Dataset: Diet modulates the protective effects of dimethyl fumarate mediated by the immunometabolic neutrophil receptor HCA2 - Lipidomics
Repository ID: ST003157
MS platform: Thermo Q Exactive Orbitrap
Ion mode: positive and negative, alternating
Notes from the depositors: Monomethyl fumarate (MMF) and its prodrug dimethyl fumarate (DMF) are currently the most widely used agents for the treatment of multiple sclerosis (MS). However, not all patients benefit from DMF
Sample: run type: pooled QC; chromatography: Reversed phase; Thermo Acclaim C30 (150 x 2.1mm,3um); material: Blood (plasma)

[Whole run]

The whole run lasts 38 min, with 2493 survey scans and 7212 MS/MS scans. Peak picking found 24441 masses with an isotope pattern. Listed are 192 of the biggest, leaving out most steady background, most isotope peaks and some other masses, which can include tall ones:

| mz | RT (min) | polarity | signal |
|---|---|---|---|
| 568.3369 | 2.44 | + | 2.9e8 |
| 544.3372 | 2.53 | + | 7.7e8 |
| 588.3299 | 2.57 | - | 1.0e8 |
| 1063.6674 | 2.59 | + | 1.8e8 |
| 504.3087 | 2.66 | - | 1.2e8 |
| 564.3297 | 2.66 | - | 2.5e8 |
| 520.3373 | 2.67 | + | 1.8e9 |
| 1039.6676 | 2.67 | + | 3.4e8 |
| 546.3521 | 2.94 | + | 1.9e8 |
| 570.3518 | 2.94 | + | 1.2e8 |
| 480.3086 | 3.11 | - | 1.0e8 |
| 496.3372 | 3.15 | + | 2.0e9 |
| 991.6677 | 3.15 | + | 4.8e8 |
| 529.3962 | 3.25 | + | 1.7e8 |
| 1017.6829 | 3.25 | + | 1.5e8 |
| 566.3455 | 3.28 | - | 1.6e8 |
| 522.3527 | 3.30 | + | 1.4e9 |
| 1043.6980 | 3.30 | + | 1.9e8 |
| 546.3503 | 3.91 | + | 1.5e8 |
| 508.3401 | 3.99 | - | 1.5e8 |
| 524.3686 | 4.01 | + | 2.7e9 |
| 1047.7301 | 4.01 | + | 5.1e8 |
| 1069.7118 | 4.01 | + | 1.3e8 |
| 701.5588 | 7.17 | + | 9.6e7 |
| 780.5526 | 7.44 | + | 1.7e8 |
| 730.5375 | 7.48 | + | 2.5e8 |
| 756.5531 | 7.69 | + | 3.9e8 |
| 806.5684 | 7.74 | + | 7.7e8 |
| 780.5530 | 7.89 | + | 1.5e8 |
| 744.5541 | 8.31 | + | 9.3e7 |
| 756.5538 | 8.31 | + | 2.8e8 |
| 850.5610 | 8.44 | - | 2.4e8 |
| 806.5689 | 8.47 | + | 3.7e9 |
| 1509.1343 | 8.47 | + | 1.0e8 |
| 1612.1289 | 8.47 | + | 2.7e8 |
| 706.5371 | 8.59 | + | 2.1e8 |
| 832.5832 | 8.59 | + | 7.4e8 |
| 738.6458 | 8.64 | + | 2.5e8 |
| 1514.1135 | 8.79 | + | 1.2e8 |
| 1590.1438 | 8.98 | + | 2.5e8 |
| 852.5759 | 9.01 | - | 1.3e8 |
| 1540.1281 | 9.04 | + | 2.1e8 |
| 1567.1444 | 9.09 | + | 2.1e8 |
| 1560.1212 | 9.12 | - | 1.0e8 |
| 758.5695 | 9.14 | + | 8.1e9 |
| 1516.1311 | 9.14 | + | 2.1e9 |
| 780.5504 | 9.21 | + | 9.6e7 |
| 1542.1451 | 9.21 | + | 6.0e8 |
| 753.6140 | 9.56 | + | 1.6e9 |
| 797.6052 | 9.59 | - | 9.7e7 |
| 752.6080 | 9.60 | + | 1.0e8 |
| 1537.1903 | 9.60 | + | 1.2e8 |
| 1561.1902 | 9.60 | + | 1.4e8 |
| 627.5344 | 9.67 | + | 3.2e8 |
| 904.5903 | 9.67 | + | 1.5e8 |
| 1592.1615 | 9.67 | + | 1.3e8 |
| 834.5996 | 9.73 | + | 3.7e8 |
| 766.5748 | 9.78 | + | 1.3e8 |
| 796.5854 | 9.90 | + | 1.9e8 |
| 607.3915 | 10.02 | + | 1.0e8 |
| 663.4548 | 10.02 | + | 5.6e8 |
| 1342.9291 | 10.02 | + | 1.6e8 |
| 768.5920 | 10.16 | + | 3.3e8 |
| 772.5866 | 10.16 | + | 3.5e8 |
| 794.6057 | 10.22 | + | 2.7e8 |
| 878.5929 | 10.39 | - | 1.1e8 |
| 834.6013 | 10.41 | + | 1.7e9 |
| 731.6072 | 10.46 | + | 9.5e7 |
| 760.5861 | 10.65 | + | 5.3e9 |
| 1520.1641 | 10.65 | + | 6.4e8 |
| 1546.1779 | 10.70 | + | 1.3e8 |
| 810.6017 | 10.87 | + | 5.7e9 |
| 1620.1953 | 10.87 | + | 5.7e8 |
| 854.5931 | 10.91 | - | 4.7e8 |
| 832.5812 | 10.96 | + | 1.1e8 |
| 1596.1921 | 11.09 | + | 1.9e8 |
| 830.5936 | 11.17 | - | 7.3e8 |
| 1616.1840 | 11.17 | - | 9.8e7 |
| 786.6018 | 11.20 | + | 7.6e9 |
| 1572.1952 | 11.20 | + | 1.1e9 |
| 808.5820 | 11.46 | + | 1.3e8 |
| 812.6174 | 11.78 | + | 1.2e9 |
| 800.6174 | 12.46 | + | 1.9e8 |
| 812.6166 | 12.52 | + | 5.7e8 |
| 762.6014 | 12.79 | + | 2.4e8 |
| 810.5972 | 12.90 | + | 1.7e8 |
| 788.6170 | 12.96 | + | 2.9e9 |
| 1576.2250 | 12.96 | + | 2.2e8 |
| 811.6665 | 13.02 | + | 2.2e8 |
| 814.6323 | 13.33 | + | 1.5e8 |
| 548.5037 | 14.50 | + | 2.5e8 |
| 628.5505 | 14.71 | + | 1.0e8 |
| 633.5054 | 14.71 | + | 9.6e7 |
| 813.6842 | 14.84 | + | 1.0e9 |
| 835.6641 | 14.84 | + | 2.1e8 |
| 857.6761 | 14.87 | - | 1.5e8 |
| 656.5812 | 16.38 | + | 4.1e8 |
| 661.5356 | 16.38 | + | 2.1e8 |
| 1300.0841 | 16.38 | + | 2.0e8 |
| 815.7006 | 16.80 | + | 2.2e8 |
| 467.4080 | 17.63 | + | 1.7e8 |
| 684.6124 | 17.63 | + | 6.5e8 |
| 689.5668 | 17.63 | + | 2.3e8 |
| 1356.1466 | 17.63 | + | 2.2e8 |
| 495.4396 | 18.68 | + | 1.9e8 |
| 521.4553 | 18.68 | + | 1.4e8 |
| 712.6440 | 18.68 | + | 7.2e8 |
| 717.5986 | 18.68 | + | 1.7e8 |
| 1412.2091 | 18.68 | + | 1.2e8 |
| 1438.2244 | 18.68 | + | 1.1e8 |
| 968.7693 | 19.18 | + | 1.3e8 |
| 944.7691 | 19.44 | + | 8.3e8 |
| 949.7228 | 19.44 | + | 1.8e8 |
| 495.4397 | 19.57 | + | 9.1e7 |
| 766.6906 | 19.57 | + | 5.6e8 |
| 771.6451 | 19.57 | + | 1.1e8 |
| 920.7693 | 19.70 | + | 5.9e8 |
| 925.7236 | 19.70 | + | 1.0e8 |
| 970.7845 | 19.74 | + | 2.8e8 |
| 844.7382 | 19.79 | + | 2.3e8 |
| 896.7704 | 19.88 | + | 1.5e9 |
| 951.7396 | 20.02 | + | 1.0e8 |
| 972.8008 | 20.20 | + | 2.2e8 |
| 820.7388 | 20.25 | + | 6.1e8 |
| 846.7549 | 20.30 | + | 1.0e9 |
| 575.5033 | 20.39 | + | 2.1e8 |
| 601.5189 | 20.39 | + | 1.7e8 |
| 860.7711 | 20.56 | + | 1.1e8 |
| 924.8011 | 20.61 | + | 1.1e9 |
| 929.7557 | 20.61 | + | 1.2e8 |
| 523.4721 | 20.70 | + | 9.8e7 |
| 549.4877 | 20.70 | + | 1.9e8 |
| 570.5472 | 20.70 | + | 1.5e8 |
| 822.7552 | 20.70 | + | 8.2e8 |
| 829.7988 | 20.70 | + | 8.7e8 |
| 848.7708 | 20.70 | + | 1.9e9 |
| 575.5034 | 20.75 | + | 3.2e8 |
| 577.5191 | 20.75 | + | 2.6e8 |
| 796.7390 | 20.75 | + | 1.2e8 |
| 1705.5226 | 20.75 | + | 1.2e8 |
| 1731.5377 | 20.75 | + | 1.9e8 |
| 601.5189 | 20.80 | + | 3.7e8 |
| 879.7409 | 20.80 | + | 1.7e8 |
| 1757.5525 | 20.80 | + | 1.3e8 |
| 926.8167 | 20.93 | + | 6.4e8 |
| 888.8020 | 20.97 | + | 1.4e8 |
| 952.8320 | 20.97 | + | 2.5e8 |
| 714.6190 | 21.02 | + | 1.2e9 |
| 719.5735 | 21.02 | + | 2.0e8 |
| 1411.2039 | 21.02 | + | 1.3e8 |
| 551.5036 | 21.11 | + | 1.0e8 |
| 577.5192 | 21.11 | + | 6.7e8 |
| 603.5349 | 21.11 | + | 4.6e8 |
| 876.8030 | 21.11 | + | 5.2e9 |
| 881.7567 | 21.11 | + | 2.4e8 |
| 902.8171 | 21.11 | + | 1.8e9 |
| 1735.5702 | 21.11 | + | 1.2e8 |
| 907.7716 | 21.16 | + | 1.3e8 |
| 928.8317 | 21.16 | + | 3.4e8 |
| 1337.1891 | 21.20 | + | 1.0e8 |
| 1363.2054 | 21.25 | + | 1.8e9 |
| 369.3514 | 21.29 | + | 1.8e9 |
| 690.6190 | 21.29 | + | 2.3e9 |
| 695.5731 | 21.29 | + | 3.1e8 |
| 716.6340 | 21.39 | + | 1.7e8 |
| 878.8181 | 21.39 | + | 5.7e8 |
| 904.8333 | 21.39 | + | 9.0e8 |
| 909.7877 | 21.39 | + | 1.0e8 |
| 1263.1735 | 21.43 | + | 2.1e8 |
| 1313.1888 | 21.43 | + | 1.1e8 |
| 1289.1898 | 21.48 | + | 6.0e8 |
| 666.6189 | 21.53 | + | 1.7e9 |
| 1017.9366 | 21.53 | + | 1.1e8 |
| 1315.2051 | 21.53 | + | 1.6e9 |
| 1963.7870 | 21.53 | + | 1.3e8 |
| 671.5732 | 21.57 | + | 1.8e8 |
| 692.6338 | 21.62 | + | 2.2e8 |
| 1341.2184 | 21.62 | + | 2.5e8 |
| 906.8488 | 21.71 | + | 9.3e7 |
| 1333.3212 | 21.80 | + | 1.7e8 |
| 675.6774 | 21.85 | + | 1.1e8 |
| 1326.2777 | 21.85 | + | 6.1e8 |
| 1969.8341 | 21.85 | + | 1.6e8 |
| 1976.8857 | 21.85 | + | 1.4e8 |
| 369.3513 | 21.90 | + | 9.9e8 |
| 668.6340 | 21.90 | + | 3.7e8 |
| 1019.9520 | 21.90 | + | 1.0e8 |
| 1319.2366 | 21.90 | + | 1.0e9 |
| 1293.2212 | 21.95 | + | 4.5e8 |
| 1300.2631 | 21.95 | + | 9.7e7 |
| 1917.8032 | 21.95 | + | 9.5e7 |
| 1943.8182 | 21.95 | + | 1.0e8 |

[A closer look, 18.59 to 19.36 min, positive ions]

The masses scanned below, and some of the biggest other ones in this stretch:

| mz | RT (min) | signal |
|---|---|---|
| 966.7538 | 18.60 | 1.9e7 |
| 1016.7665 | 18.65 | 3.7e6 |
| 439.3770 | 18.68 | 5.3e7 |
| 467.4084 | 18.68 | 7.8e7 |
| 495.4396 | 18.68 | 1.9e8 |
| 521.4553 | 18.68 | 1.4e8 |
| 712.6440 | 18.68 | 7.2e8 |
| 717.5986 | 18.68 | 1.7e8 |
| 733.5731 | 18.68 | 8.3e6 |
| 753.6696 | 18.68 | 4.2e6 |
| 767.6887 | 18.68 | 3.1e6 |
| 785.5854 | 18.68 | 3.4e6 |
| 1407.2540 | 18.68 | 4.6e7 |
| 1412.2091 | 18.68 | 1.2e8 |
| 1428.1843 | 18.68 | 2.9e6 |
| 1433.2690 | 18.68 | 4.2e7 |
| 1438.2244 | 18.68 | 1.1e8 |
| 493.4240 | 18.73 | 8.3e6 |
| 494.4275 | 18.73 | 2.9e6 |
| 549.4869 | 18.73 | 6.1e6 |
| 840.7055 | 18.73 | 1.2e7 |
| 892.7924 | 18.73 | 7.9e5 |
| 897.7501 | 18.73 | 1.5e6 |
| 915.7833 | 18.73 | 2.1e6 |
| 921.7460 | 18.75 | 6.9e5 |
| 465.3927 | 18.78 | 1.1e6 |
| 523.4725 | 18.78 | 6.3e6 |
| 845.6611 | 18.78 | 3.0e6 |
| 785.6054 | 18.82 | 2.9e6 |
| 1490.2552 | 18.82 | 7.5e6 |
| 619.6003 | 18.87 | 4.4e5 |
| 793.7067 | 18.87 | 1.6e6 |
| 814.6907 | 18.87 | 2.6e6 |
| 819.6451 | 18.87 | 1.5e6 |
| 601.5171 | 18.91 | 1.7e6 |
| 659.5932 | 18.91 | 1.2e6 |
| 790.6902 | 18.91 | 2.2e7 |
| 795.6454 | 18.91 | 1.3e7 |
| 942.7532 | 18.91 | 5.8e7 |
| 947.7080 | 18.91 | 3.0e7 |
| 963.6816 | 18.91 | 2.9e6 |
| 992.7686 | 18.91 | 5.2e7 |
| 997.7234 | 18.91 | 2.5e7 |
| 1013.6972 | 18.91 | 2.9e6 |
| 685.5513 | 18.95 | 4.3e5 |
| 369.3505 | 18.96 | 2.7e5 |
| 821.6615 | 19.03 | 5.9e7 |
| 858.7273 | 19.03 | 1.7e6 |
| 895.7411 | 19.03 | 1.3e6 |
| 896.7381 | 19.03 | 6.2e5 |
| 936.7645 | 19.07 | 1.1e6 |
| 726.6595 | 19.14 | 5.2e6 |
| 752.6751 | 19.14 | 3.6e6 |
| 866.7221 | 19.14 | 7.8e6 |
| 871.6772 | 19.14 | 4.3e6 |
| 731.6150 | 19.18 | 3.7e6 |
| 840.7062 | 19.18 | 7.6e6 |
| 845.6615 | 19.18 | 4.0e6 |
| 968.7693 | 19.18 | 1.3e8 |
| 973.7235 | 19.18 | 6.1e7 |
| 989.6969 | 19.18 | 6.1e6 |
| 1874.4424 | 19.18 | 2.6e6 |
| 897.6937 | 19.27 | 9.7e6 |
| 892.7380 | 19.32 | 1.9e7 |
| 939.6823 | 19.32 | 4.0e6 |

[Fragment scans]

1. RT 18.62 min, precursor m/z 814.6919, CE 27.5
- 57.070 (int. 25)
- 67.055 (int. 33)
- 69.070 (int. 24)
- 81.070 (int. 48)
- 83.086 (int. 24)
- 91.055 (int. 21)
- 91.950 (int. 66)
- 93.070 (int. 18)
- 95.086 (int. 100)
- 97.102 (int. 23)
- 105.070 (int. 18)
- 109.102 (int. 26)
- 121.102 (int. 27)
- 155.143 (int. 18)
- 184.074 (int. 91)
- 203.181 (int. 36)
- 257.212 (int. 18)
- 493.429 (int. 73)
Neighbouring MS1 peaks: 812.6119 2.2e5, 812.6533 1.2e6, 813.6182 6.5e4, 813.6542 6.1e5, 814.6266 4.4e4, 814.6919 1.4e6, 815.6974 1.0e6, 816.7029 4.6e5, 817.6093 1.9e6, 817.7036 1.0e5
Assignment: By mass alone: 121.102 C9H13+, 109.102 C8H13+, 105.070 C8H9+, 97.102 C7H13+, 95.086 C7H11+, 93.070 C7H9+, 91.055 C7H7+, 83.086 C6H11+, 81.070 C6H9+, 69.070 C5H9+, 67.055 C5H7+, 57.070 C4H9+. Commonly read as 91.055 (benzyl or tropylium), though other structures fit. No confident formula. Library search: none.

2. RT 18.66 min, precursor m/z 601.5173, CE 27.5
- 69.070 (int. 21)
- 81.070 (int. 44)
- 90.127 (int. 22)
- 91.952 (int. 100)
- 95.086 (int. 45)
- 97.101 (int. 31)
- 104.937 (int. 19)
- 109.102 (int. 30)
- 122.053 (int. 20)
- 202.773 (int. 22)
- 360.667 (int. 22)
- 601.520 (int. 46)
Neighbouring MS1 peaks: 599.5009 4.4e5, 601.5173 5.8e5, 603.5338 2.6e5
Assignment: By mass alone: 109.102 C8H13+, 97.101 C7H13+, 95.086 C7H11+, 81.070 C6H9+, 69.070 C5H9+. No confident formula. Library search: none.

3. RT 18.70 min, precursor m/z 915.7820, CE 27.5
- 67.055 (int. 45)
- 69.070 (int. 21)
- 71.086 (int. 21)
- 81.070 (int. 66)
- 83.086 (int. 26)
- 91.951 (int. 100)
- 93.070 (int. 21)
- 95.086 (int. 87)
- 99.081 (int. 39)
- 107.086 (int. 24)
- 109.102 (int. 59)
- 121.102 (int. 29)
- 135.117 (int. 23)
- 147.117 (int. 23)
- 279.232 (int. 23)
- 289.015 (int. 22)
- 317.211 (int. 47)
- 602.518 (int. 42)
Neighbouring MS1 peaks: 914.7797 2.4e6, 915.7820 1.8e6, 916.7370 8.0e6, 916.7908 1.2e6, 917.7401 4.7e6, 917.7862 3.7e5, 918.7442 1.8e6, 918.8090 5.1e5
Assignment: Composition C57H104NO7+; not identified further. What was isolated is the M+1 isotope of that ion.

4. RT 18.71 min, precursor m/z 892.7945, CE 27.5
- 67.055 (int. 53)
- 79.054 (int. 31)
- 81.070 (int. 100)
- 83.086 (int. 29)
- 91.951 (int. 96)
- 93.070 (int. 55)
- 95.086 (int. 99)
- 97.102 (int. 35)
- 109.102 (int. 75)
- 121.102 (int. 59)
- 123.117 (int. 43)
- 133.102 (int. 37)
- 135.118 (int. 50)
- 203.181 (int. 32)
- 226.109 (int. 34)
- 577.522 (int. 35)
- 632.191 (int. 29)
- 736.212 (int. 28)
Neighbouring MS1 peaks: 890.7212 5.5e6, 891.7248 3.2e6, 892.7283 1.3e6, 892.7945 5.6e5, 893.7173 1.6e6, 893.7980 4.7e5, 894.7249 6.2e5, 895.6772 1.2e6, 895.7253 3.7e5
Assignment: Best ion formula, uncertain: C55H106NO7+. The call may need more than this one scan. The spectrum may be mixed.
Assigned peaks: 577.522 C37H69O4+; 226.109 C11H16NO4+; 203.181 C15H23+; 135.118 C10H15+; 133.102 C10H13+; 123.117 C9H15+; 121.102 C9H13+; 109.102 C8H13+; 97.102 C7H13+; 95.086 C7H11+; 93.070 C7H9+; 83.086 C6H11+; 81.070 C6H9+; 79.054 C6H7+; 67.055 C5H7+

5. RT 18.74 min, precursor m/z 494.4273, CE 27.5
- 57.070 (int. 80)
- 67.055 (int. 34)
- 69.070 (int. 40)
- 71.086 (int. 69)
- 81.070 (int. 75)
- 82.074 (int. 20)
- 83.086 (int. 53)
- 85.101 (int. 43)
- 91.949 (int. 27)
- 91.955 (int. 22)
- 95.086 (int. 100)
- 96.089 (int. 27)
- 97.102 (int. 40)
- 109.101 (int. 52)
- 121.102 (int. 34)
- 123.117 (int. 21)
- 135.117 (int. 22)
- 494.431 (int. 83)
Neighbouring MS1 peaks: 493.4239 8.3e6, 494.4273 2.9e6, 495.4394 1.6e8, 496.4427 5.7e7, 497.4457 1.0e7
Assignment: Best ion formula, uncertain: C31H57O4+.

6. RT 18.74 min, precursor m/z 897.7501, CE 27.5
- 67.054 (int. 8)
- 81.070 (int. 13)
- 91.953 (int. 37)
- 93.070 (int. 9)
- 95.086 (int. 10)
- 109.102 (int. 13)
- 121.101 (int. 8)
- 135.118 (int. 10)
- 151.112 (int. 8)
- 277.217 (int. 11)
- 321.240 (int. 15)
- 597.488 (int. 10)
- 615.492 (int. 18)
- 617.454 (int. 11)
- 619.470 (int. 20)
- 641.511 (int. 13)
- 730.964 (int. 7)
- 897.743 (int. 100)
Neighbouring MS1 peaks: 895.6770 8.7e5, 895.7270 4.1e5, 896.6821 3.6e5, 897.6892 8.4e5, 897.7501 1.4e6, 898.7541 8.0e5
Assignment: By mass alone: 135.118 C10H15+, 121.101 C9H13+, 109.102 C8H13+, 95.086 C7H11+, 93.070 C7H9+, 81.070 C6H9+, 67.054 C5H7+. No confident formula. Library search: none.

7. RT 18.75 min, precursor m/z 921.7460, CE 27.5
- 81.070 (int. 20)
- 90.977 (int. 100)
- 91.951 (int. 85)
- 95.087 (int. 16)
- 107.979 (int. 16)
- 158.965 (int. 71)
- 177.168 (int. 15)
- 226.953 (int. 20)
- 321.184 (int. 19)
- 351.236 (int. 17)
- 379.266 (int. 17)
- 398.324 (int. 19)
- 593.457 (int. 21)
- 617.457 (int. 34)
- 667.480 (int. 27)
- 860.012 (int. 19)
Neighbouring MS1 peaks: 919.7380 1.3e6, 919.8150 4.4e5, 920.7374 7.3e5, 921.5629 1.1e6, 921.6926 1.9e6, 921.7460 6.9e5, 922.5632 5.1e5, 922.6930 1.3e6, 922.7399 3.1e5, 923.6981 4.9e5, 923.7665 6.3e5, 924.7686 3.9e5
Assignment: Best ion formula, uncertain: C57H100NaO7+. What was isolated is the M+2 isotope of that ion. The spectrum may be mixed.

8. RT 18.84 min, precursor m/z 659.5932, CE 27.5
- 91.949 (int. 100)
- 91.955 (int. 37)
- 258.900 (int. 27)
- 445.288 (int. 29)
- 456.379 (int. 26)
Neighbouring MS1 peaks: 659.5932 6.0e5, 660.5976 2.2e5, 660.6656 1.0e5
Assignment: Reads as inorganic or metal-containing ion.

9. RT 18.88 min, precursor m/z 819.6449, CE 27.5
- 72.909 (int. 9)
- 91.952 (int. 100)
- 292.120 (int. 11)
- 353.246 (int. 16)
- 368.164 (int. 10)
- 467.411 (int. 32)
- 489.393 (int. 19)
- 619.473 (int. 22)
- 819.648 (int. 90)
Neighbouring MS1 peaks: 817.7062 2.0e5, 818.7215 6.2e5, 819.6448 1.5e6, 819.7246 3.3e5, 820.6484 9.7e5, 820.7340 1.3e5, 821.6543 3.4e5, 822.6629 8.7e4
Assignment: Best ion formula, uncertain: C51H88NaO6+. Another ion of the same compound would help confirm this.

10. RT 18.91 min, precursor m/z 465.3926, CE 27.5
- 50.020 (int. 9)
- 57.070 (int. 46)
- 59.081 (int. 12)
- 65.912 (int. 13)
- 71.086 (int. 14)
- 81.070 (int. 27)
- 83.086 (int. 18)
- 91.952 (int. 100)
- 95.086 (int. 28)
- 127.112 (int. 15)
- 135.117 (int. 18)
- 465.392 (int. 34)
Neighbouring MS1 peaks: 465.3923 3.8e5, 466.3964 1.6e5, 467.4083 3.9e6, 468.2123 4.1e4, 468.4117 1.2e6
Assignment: Composition C29H53O4+; not identified further. Class: Glycerolipids. A better scan would help confirm this.
Assigned peaks: 465.392 C29H53O4+ (precursor); 135.117 C10H15+; 127.112 C8H15O+; 95.086 C7H11+; 83.086 C6H11+; 81.070 C6H9+; 71.086 C5H11+; 57.070 C4H9+

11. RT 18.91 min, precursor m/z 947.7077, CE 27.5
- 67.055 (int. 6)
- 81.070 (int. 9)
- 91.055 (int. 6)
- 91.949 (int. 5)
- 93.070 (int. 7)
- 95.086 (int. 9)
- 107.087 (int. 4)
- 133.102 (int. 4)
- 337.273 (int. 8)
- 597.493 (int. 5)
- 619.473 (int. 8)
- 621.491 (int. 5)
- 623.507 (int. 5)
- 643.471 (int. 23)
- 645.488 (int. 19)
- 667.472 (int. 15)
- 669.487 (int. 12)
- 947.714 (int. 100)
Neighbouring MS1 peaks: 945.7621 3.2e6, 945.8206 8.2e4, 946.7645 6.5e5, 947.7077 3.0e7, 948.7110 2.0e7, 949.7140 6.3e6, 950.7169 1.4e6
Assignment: Best ion formula, uncertain: C61H96NaO6+.
Assigned peaks: 947.714 C61H96NaO6+ (precursor); 597.493 C39H65O4+; 133.102 C10H13+; 107.087 C8H11+; 95.086 C7H11+; 93.070 C7H9+; 91.055 C7H7+; 81.070 C6H9+; 67.055 C5H7+

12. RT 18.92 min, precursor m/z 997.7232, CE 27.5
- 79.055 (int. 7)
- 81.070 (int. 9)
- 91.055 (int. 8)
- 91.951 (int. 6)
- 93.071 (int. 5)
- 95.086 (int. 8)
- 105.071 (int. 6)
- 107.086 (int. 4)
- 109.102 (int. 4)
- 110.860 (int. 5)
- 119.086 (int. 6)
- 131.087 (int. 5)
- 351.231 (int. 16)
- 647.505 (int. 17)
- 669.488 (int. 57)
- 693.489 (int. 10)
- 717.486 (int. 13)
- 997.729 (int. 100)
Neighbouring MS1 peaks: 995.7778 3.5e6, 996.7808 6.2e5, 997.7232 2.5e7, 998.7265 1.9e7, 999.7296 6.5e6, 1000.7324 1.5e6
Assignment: Best ion formula, uncertain: C65H98NaO6+.
Assigned peaks: 997.729 C65H98NaO6+ (precursor); 351.231 C22H32NaO2+; 131.087 C10H11+; 119.086 C9H11+; 109.102 C8H13+; 107.086 C8H11+; 105.071 C8H9+; 95.086 C7H11+; 93.071 C7H9+; 91.055 C7H7+; 81.070 C6H9+; 79.055 C6H7+

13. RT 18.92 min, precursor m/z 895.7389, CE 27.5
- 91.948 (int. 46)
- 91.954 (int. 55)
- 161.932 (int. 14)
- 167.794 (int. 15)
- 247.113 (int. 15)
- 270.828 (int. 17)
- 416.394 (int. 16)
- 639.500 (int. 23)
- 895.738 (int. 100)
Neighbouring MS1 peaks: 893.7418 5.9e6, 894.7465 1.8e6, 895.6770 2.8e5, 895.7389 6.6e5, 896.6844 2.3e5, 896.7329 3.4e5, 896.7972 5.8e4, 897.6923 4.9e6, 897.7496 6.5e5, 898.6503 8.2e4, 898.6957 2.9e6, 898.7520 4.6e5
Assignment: Composition C55H100NaO7+; not identified further. A better scan would help confirm this. Some main peaks are unassigned, so the spectrum may be mixed.

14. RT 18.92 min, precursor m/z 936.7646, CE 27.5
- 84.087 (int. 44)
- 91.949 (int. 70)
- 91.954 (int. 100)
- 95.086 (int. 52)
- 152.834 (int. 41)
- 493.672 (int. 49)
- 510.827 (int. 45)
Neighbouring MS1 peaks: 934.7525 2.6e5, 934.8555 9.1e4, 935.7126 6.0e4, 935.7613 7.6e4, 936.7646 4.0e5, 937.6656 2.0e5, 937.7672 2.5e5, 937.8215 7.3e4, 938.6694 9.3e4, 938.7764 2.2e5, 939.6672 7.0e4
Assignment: Best ion formula, uncertain: C57H103NNaO7+. Another ion of the same compound would help confirm this. Some main peaks are unassigned, so the spectrum may be mixed.

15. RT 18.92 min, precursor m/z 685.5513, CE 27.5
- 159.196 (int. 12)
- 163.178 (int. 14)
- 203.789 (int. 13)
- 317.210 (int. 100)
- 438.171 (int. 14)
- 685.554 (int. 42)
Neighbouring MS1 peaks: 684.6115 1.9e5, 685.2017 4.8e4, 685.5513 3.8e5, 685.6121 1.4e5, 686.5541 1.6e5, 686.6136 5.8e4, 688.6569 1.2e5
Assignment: No confident formula. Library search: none.

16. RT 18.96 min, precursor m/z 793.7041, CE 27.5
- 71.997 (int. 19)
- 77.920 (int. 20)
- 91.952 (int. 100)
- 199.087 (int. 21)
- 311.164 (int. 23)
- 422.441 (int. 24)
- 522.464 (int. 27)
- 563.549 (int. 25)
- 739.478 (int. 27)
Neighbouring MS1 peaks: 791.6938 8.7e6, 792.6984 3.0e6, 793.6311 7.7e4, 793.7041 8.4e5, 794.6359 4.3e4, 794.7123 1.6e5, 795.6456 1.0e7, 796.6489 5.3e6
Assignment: Best ion formula, uncertain: C48H93N2O6+. Another ion of the same compound would help confirm this. Some main peaks are unassigned, so the spectrum may be mixed.

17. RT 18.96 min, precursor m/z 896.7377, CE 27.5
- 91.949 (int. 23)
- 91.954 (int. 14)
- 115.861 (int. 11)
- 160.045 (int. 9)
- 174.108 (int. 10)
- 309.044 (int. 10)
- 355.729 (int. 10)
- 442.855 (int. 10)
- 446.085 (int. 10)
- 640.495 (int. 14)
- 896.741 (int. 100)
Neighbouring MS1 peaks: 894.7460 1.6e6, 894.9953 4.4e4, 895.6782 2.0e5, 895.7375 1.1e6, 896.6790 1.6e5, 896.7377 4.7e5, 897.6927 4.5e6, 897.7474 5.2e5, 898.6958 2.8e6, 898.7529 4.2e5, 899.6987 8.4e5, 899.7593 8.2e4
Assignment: Best ion formula, uncertain: C55H100NaO7+. What was isolated is the M+1 isotope of that ion.

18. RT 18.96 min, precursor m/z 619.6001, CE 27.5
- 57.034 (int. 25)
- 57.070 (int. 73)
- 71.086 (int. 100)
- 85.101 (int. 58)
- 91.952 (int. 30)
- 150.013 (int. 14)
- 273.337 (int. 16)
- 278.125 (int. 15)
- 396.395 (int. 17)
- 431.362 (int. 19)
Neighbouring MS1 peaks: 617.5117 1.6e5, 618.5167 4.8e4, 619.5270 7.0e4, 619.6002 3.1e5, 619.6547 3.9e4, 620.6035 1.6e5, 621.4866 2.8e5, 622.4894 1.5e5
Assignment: By mass alone: 85.101 C6H13+, 71.086 C5H11+, 57.070 C4H9+, 57.034 C3H5O+. Candidate ion formulas, none certain: C41H79O3+ 0.29. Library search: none.

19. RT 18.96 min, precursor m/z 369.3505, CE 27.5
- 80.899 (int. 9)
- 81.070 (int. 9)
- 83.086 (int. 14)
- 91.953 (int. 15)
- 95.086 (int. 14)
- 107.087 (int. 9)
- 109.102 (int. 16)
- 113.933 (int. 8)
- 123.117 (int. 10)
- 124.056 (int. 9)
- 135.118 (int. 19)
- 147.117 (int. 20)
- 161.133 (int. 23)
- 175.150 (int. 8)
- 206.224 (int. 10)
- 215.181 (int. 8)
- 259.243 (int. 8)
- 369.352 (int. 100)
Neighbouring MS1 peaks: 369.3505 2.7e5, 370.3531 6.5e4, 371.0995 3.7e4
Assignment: Tentatively 5-beta-cholestan-3-beta,6-beta-diol, CC(C)CCCC(C)C1CCC2C3CC(O)C4CC(O)CCC4(C)C3CCC12C or a related isomer (C27H48O2, [M+H-2H2O]+). Class: Steroids and steroid derivatives.
Assigned peaks: 369.352 C27H45+ (precursor); 259.243 C19H31+; 215.181 C16H23+; 175.150 C13H19+; 161.133 C12H17+; 147.117 C11H15+; 135.118 C10H15+; 123.117 C9H15+; 109.102 C8H13+; 107.087 C8H11+; 95.086 C7H11+; 83.086 C6H11+; 81.070 C6H9+

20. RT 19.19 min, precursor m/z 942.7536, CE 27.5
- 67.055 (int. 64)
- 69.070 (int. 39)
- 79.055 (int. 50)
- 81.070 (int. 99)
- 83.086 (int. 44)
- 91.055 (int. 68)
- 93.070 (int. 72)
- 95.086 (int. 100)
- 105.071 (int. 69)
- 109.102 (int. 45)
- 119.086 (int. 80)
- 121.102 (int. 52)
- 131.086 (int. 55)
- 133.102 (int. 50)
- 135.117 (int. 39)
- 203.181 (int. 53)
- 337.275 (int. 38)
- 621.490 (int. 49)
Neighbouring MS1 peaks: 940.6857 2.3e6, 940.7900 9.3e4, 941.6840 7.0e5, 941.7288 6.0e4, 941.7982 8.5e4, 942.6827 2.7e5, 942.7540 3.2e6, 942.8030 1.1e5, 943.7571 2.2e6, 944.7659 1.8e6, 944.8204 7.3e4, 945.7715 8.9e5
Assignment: This mass peaks at the same time as that of scan 11, and together they fit one molecule, C61H96O6, as [M+Na]+ there and [M+NH4]+ here. That would make the ion C61H100NO6+.
Assigned peaks: 621.490 C41H65O4+; 337.275 C21H37O3+; 203.181 C15H23+; 135.117 C10H15+; 133.102 C10H13+; 131.086 C10H11+; 121.102 C9H13+; 119.086 C9H11+; 109.102 C8H13+; 105.071 C8H9+; 95.086 C7H11+; 93.070 C7H9+; 91.055 C7H7+; 83.086 C6H11+; 81.070 C6H9+; 79.055 C6H7+; 69.070 C5H9+; 67.055 C5H7+

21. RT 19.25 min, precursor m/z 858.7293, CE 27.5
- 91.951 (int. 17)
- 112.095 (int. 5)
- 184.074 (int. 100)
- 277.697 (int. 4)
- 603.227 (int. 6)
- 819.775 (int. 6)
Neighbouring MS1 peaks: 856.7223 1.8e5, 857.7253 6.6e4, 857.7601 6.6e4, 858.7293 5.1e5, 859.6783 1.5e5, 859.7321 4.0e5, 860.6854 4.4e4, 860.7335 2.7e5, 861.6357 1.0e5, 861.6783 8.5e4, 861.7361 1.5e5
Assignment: Lipid: PC O-42:1 (C50H100NO7P, [M+H]+).
Assigned peaks: 184.074 C5H15NO4P+

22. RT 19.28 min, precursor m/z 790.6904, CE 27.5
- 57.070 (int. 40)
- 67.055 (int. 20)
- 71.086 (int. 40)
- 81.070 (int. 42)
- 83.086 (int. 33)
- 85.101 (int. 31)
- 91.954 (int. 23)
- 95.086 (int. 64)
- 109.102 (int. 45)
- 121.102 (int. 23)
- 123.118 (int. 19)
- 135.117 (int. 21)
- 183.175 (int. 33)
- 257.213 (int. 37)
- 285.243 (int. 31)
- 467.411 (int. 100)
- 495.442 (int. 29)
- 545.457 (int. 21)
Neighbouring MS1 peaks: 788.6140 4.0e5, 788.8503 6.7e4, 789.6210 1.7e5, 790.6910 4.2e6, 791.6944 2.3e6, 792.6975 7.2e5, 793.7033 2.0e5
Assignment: Lipid: TG 46:3 (C49H88O6, [M+NH4]+).
Assigned peaks: 545.457 C35H61O4+; 495.442 C31H59O4+; 467.411 C29H55O4+; 285.243 C17H33O3+; 257.213 C15H29O3+; 183.175 C12H23O+; 135.117 C10H15+; 123.118 C9H15+; 121.102 C9H13+; 109.102 C8H13+; 95.086 C7H11+; 85.101 C6H13+; 83.086 C6H11+; 81.070 C6H9+; 71.086 C5H11+; 67.055 C5H7+; 57.070 C4H9+

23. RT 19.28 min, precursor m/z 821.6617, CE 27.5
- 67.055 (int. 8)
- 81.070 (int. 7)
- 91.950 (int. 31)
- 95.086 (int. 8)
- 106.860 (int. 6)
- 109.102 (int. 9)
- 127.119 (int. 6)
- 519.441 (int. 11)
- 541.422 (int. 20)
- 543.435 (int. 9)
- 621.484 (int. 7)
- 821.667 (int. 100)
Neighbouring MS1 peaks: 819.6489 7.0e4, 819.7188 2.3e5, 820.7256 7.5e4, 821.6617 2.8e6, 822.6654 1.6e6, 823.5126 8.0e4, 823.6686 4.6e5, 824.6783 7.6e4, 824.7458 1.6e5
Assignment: Best ion formula, uncertain: C51H90NaO6+. A better scan would help confirm this.
Assigned peaks: 821.667 C51H90NaO6+ (precursor); 621.484 C39H66NaO4+; 541.422 C33H58NaO4+; 109.102 C8H13+; 95.086 C7H11+; 81.070 C6H9+; 67.055 C5H7+

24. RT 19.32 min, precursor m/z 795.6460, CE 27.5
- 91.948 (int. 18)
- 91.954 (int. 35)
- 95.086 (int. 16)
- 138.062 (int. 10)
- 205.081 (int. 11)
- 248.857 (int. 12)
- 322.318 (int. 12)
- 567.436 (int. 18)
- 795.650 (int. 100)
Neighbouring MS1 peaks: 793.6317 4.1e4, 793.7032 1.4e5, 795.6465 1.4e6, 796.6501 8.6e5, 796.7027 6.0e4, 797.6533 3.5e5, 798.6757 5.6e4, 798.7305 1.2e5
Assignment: Elutes with scan 22, and the two masses fit one molecule, C49H88O6, as [M+NH4]+ there and [M+Na]+ here. That would make the ion C49H88NaO6+.

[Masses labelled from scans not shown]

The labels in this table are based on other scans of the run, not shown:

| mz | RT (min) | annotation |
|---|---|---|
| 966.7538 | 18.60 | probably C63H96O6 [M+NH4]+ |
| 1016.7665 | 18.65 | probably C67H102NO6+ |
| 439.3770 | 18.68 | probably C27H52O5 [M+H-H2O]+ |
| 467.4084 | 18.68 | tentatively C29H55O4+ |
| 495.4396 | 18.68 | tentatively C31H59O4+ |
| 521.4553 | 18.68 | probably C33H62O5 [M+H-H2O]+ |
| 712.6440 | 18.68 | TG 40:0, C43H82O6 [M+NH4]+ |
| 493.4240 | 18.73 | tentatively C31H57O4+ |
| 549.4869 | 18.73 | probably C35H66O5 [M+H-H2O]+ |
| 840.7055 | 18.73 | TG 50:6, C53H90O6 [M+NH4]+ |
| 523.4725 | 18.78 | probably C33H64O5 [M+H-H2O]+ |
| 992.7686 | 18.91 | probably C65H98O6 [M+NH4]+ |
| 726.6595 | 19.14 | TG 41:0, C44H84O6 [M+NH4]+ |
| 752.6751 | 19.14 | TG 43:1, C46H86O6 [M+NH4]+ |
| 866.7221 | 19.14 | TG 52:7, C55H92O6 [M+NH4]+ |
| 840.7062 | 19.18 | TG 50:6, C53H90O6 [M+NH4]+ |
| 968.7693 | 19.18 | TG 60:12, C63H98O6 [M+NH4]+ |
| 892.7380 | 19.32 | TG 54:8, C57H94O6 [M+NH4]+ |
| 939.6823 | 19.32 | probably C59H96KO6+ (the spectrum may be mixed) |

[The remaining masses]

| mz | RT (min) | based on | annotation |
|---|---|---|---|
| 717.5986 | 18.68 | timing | probably [M+Na]+ of the molecule that gives 712.6440 (TG 40:0) |
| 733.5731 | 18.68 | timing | probably [M+K]+ of the molecule that gives 712.6440 (TG 40:0) |
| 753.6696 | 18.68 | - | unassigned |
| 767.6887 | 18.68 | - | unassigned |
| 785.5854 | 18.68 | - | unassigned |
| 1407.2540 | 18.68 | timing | probably [2M+NH4]+ of the molecule that gives 712.6440 (TG 40:0) |
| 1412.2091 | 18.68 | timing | probably [2M+Na]+ of the molecule that gives 712.6440 (TG 40:0) |
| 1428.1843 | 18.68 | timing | probably [2M+K]+ of the molecule that gives 712.6440 (TG 40:0) |
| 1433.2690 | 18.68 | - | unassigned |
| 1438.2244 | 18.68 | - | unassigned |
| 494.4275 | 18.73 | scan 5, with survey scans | probably an isotope peak of 493.4240 |
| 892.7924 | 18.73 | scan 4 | tentatively C55H106NO7+ (the spectrum may be mixed) |
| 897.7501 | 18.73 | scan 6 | unassigned |
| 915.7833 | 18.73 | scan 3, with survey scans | probably an isotope peak of 914.7796 |
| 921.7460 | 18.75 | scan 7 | perhaps an isotope peak of C57H100NaO7+ |
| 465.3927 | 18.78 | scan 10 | probably C29H53O4+ |
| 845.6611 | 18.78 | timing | probably [M+Na]+ of the molecule that gives 840.7055 (TG 50:6) |
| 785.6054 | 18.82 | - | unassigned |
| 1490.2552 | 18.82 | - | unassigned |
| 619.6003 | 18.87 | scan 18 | unassigned |
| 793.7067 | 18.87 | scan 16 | tentatively C48H93N2O6+ (the spectrum may be mixed) |
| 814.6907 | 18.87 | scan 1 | unassigned |
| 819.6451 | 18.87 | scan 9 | tentatively C51H88NaO6+ |
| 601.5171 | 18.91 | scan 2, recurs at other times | unassigned (perhaps background, or a peak's tail) |
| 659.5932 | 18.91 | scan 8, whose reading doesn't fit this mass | unassigned |
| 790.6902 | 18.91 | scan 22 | TG 46:3, C49H88O6 [M+NH4]+ |
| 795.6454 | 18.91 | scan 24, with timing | probably [M+Na]+ of the molecule that gives 790.6902 (TG 46:3) |
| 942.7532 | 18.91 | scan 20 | probably C61H96O6 [M+NH4]+ |
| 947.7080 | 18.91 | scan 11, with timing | probably [M+Na]+ of the molecule that gives 942.7532 (C61H96O6) |
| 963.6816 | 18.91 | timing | probably [M+K]+ of the molecule that gives 942.7532 (C61H96O6) |
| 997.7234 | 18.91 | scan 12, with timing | probably [M+Na]+ of the molecule that gives 992.7686 (C65H98O6) |
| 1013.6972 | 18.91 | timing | probably [M+K]+ of the molecule that gives 992.7686 (C65H98O6) |
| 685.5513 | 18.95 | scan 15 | unassigned |
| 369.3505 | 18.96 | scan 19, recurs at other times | tentatively 5-beta-cholestan-3-beta,6-beta-diol or an isomer, C27H48O2 [M+H-2H2O]+ (perhaps background, or a peak's tail) |
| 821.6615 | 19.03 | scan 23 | tentatively C51H90NaO6+ |
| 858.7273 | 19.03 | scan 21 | PC O-42:1, C50H100NO7P [M+H]+ |
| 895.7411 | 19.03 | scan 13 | probably C55H100NaO7+ (the spectrum may be mixed) |
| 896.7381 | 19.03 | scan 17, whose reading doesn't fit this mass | unassigned |
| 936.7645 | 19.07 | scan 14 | tentatively C57H103NNaO7+ (the spectrum may be mixed) |
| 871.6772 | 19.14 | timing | probably [M+Na]+ of the molecule that gives 866.7221 (TG 52:7) |
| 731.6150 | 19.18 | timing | probably [M+Na]+ of the molecule that gives 726.6595 (TG 41:0) |
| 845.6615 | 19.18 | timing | probably [M+Na]+ of the molecule that gives 840.7062 (TG 50:6) |
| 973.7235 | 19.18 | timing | probably [M+Na]+ of the molecule that gives 968.7693 (TG 60:12) |
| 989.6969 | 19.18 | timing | probably [M+K]+ of the molecule that gives 968.7693 (TG 60:12) |
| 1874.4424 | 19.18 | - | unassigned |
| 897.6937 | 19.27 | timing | probably [M+Na]+ of the molecule that gives 892.7380 (TG 54:8) |

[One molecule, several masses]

- At 18.68 min, 6 masses probably come from one molecule, TG 40:0 (C43H82O6): 712.6440 [M+NH4]+, 717.5986 [M+Na]+, 733.5731 [M+K]+, 1412.2091 [2M+Na]+, 1407.2540 [2M+NH4]+ and 1428.1843 [2M+K]+.
- At 18.73 min, 2 masses probably come from one molecule, TG 50:6 (C53H90O6): 840.7055 [M+NH4]+ and 845.6611 [M+Na]+.
- At 18.91 min, 2 masses probably come from one molecule, TG 46:3 (C49H88O6): 790.6902 [M+NH4]+ and 795.6454 [M+Na]+.
- At 18.91 min, 3 masses probably come from one molecule, C61H96O6: 942.7532 [M+NH4]+, 947.7080 [M+Na]+ and 963.6816 [M+K]+.
- At 18.91 min, 3 masses probably come from one molecule, C65H98O6: 992.7686 [M+NH4]+, 997.7234 [M+Na]+ and 1013.6972 [M+K]+.
- At 19.14 min, 2 masses probably come from one molecule, TG 52:7 (C55H92O6): 866.7221 [M+NH4]+ and 871.6772 [M+Na]+.
- At 19.14 min, 2 masses probably come from one molecule, TG 41:0 (C44H84O6): 726.6595 [M+NH4]+ and 731.6150 [M+Na]+.
- At 19.18 min, 3 masses probably come from one molecule, TG 60:12 (C63H98O6): 968.7693 [M+NH4]+, 973.7235 [M+Na]+ and 989.6969 [M+K]+.
- At 19.18 min, 2 masses probably come from one molecule, TG 50:6 (C53H90O6): 840.7062 [M+NH4]+ and 845.6615 [M+Na]+.
- At 19.32 min, 2 masses probably come from one molecule, TG 54:8 (C57H94O6): 892.7380 [M+NH4]+ and 897.6937 [M+Na]+.